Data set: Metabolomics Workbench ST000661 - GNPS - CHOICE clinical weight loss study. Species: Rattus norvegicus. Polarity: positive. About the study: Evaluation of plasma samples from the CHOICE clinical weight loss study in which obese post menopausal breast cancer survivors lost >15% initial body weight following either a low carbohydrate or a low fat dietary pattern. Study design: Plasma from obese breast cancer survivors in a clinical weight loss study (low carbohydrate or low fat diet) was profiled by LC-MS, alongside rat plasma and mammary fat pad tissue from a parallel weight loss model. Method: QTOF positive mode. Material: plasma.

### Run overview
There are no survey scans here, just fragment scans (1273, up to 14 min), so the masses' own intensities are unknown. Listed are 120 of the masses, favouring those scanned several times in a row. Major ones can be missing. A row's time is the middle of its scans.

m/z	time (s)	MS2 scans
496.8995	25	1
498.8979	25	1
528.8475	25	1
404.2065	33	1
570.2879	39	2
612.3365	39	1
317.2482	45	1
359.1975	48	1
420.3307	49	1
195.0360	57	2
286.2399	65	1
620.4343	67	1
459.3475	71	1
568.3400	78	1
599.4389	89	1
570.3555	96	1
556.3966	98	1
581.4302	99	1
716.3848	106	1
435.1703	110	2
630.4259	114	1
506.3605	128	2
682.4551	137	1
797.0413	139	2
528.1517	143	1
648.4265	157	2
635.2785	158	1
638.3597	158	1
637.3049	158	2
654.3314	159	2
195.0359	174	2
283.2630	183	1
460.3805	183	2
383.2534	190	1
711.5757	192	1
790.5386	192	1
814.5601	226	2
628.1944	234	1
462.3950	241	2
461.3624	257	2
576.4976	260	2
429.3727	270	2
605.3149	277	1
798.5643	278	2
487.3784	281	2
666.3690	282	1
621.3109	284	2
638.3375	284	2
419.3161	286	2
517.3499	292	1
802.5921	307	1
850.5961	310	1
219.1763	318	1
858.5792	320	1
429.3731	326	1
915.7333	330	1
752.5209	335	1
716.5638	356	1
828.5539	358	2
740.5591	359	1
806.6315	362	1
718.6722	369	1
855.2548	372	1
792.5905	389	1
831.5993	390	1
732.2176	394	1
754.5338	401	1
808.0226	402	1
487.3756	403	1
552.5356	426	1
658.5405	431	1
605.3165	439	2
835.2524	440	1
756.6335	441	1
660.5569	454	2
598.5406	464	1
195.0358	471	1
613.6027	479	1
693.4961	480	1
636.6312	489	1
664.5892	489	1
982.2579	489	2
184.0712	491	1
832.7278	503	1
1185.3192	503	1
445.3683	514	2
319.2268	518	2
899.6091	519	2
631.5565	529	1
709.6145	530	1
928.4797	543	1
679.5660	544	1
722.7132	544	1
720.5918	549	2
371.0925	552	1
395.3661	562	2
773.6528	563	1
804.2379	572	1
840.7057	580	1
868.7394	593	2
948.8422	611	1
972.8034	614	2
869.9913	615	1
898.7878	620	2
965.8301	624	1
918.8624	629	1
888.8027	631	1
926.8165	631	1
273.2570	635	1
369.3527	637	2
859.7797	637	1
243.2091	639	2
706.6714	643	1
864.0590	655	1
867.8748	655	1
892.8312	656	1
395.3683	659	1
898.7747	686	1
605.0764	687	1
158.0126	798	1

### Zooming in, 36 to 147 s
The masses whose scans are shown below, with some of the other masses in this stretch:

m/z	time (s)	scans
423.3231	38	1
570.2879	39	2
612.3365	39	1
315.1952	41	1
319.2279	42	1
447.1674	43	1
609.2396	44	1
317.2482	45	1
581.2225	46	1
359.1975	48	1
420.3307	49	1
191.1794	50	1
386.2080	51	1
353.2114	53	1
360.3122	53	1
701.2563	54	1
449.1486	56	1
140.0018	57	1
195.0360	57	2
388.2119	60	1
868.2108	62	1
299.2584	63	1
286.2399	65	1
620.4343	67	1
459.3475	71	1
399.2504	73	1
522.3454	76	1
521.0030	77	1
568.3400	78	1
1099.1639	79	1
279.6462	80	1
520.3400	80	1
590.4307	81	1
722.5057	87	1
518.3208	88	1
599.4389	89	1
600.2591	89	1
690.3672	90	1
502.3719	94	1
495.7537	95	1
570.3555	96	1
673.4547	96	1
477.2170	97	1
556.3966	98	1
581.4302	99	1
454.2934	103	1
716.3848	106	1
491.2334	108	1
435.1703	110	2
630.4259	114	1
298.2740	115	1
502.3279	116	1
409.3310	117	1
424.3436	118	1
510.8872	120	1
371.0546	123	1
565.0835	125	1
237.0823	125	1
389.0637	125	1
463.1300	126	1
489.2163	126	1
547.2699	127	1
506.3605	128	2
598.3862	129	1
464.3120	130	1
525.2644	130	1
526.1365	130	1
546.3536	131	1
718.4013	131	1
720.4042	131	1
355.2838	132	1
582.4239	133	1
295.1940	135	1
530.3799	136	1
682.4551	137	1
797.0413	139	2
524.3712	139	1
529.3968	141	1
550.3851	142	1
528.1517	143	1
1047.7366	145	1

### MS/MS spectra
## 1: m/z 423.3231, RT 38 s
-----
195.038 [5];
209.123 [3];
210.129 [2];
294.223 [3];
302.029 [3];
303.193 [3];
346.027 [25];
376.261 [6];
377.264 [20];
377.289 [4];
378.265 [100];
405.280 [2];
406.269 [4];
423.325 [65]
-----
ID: Formula candidates: C24H43N2O4+ 0.10. Mass differences fit C2H7N to 378.265.

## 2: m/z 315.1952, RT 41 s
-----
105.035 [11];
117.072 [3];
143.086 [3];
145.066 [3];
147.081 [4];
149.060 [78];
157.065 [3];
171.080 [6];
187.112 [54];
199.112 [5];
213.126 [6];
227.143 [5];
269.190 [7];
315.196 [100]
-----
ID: Ion formula C20H27O3+; adduct and structure open. Estimated probability 1.00. Class: Prenol lipids.

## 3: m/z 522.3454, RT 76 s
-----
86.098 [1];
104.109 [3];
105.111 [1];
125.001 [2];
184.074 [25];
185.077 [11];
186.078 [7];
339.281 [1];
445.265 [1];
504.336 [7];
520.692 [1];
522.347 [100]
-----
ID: Best ion formula, uncertain: C26H51NO7P+. What was isolated is the M+2 isotope of that ion.

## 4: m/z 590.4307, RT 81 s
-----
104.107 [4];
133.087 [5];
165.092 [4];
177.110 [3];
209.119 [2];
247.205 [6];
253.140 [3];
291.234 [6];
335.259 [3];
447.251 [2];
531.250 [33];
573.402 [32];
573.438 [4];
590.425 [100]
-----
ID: Mass differences fit NH3 to 573.402. By mass alone: 104.107 C5H14NO+.

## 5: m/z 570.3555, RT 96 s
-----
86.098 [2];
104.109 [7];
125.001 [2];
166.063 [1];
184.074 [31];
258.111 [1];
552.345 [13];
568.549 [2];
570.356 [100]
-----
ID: Probably LPC 22:5, C30H52NO7P, as [M+H]+. A better scan would help confirm this. Estimated probability 0.84.

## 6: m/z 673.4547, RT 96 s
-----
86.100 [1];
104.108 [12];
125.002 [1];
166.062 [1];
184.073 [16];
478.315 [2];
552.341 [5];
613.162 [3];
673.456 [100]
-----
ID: Best ion formula, uncertain: C35H66N2O8P+.

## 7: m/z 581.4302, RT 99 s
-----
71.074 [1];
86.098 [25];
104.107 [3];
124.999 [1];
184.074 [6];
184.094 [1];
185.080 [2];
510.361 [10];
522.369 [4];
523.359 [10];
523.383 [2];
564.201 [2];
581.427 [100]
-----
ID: Best ion formula, uncertain: C29H62N2O7P+. A better scan would help confirm this.

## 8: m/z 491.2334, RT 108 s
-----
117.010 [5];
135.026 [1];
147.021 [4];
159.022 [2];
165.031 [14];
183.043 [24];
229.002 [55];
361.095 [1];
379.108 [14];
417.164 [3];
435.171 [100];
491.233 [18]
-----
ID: Best ion formula, uncertain: C23H41O7P2+. Estimated probability 0.59.

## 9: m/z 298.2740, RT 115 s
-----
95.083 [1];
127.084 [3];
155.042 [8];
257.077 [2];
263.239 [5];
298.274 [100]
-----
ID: Best ion formula, uncertain: C18H36NO2+.

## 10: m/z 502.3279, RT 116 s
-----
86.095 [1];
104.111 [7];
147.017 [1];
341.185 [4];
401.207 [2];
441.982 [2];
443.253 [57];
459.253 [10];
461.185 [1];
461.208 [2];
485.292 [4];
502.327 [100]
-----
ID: Probably LPC O-16:1, C24H50NO6P, as [M+Na]+. Estimated probability 0.81.

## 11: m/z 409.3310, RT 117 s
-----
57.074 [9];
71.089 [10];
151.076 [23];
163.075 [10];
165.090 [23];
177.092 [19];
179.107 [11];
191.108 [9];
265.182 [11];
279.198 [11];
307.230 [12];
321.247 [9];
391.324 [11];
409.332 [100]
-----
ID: Best ion formula, uncertain: C25H45O4+. A better scan would help confirm this. Estimated probability 0.76.

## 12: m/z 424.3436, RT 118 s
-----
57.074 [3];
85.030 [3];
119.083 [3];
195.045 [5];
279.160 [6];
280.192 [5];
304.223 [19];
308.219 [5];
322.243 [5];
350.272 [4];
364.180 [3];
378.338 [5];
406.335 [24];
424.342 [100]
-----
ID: Mass differences fit H2O to 406.335, CH2O2 to 378.338.

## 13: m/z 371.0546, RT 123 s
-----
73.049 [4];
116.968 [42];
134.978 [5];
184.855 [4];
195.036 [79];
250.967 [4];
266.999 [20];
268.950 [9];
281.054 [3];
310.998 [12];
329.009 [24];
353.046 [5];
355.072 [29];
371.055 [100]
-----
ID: Reads as metal adduct ion. Estimated probability 0.78.

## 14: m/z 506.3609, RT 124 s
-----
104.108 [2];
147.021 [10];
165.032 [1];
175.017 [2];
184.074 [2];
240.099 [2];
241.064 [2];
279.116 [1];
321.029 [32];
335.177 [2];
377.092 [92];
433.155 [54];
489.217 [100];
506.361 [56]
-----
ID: Best ion formula, uncertain: C26H53NO6P+. Some main peaks are unassigned, so the spectrum may be mixed.

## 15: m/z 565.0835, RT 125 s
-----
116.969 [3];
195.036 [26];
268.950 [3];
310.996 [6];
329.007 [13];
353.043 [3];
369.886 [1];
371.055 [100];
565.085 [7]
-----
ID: Formula candidates: C16H27N2O16P2+ 0.65. Top candidate: [M+H]+ of C16H26N2O16P2.

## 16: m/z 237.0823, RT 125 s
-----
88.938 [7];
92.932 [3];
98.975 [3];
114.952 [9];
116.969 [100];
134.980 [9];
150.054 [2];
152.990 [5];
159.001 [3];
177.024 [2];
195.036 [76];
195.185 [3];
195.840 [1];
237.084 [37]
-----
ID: Reads as inorganic or metal-containing ion. Estimated probability 0.93.

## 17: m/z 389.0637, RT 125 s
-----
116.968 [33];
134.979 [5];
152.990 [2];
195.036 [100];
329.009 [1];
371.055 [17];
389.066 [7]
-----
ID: Possibly a dimer of the ion at 195.036.

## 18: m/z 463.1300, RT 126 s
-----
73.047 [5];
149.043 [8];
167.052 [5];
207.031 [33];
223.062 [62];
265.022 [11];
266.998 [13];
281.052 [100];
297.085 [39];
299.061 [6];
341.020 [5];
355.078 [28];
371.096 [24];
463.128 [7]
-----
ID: Reads as siloxane background ion. Estimated probability 0.95.

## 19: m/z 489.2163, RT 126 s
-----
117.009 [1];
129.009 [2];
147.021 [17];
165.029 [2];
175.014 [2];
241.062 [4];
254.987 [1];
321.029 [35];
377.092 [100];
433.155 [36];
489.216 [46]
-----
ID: Best ion formula, uncertain: C23H39O7P2+. Another ion of the same compound would help confirm this. Estimated probability 0.74.

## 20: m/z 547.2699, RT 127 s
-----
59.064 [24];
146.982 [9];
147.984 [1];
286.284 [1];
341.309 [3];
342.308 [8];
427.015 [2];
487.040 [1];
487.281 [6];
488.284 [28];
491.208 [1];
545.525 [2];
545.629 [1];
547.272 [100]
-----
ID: Best ion formula, uncertain: C25H45N2O7P2+. Another ion of the same compound would help confirm this.

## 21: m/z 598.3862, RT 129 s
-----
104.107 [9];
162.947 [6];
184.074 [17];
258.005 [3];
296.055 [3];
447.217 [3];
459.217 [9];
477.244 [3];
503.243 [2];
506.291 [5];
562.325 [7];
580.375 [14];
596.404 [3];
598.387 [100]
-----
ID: LPC 24:5, C32H56NO7P, [M+H]+; lysophosphatidylcholine by its class-specific fragments.

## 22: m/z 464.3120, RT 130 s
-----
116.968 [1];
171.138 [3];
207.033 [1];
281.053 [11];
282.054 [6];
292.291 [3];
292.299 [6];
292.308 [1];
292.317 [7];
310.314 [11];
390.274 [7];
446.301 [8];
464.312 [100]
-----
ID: Ion formula C23H47NO6P+; adduct and structure open. A better scan would help confirm this.

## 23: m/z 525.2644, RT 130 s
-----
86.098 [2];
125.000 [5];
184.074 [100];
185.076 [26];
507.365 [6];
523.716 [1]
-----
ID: Formula candidates: C24H46O8PS+ 0.36.

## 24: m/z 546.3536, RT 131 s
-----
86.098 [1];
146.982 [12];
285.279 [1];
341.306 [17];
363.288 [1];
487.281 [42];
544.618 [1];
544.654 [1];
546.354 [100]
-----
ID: Probably LPC 18:0, C26H54NO7P, as [M+Na]+. Estimated probability 0.74.

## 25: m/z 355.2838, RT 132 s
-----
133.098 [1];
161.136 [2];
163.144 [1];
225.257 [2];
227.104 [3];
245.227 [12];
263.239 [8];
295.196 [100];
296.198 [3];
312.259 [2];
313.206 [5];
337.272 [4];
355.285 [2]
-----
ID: Ion formula C21H39O4+; adduct and structure open. A better scan would help confirm this. Some main peaks are unassigned, so the spectrum may be mixed.

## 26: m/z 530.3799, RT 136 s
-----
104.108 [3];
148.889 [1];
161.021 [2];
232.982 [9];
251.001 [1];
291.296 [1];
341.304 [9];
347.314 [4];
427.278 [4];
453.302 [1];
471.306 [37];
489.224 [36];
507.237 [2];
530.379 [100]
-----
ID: Mass differences fit C3H9N to 471.306. By mass alone: 104.108 C5H14NO+.

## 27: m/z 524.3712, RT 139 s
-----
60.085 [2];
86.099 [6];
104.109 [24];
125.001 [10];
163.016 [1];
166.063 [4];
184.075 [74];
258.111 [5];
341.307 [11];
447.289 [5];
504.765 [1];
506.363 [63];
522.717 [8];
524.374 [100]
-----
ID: Ion formula C26H55NO7P+; adduct and structure open. A better scan would help confirm this.

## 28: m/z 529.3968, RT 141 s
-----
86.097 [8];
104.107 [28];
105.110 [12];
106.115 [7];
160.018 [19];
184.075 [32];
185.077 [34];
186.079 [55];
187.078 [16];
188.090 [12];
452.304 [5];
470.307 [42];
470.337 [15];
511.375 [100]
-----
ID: By mass alone: 104.107 C5H14NO+, 86.097 C5H12N+. Possible markers: 104.107 (choline).

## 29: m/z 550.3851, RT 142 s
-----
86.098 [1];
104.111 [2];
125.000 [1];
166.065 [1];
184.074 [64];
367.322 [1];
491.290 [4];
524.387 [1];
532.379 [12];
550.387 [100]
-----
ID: A weak lead: LPC 20:1, C28H56NO7P, [M+H]+. Estimated probability 0.55.

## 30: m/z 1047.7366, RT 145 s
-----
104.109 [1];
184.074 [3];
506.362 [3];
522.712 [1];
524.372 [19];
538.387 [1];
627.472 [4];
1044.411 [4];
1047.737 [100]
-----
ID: Ion formula C52H109N2O14P2+; adduct and structure open.

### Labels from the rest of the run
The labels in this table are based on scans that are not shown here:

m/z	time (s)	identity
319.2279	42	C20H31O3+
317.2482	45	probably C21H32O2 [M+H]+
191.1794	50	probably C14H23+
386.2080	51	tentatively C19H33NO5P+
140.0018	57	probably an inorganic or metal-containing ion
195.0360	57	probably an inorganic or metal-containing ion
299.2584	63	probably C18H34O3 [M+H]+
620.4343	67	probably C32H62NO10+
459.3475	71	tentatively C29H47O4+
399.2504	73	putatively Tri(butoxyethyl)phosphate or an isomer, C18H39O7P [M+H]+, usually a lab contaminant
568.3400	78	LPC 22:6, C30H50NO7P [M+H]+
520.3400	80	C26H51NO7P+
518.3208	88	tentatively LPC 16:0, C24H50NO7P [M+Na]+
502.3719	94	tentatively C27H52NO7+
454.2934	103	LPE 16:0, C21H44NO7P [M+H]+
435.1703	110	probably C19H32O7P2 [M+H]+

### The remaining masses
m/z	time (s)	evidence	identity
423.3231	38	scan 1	no label
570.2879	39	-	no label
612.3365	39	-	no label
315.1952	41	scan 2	C20H27O3+
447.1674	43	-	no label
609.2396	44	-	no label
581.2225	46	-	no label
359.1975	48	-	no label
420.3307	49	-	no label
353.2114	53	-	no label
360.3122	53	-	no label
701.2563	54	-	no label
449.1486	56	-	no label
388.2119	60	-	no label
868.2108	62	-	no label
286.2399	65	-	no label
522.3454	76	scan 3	perhaps an isotope peak of C26H51NO7P+
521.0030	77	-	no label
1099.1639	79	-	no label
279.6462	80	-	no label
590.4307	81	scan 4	no label
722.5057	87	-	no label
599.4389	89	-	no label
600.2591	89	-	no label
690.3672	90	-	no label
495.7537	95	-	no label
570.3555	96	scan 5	likely LPC 22:5, C30H52NO7P [M+H]+
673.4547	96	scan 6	tentatively C35H66N2O8P+
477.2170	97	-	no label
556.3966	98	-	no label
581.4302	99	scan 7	tentatively C29H62N2O7P+
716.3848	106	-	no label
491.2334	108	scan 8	tentatively C23H41O7P2+
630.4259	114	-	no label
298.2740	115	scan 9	tentatively C18H36NO2+
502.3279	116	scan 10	likely LPC O-16:1, C24H50NO6P [M+Na]+
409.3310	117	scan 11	tentatively C25H45O4+
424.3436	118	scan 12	no label
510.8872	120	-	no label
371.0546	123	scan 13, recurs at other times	probably a metal adduct ion (perhaps background, or a peak's tail)
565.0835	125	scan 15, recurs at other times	no label (perhaps background, or a peak's tail)
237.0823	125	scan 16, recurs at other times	probably an inorganic or metal-containing ion (perhaps background, or a peak's tail)
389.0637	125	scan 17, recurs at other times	no label (perhaps background, or a peak's tail)
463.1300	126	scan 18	probably a siloxane background ion
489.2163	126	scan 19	tentatively C23H39O7P2+
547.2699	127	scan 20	tentatively C25H45N2O7P2+
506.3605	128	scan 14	tentatively C26H53NO6P+ (the spectrum may be mixed)
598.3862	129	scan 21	LPC 24:5, C32H56NO7P [M+H]+
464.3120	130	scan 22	probably C23H47NO6P+
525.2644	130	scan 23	no label
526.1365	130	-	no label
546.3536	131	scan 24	likely LPC 18:0, C26H54NO7P [M+Na]+
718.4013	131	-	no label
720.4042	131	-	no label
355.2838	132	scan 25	probably C21H39O4+ (the spectrum may be mixed)
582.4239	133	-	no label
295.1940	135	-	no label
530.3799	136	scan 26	no label
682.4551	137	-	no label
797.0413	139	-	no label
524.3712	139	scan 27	probably C26H55NO7P+
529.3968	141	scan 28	no label
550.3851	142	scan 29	tentatively LPC 20:1, C28H56NO7P [M+H]+
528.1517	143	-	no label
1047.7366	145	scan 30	probably C52H109N2O14P2+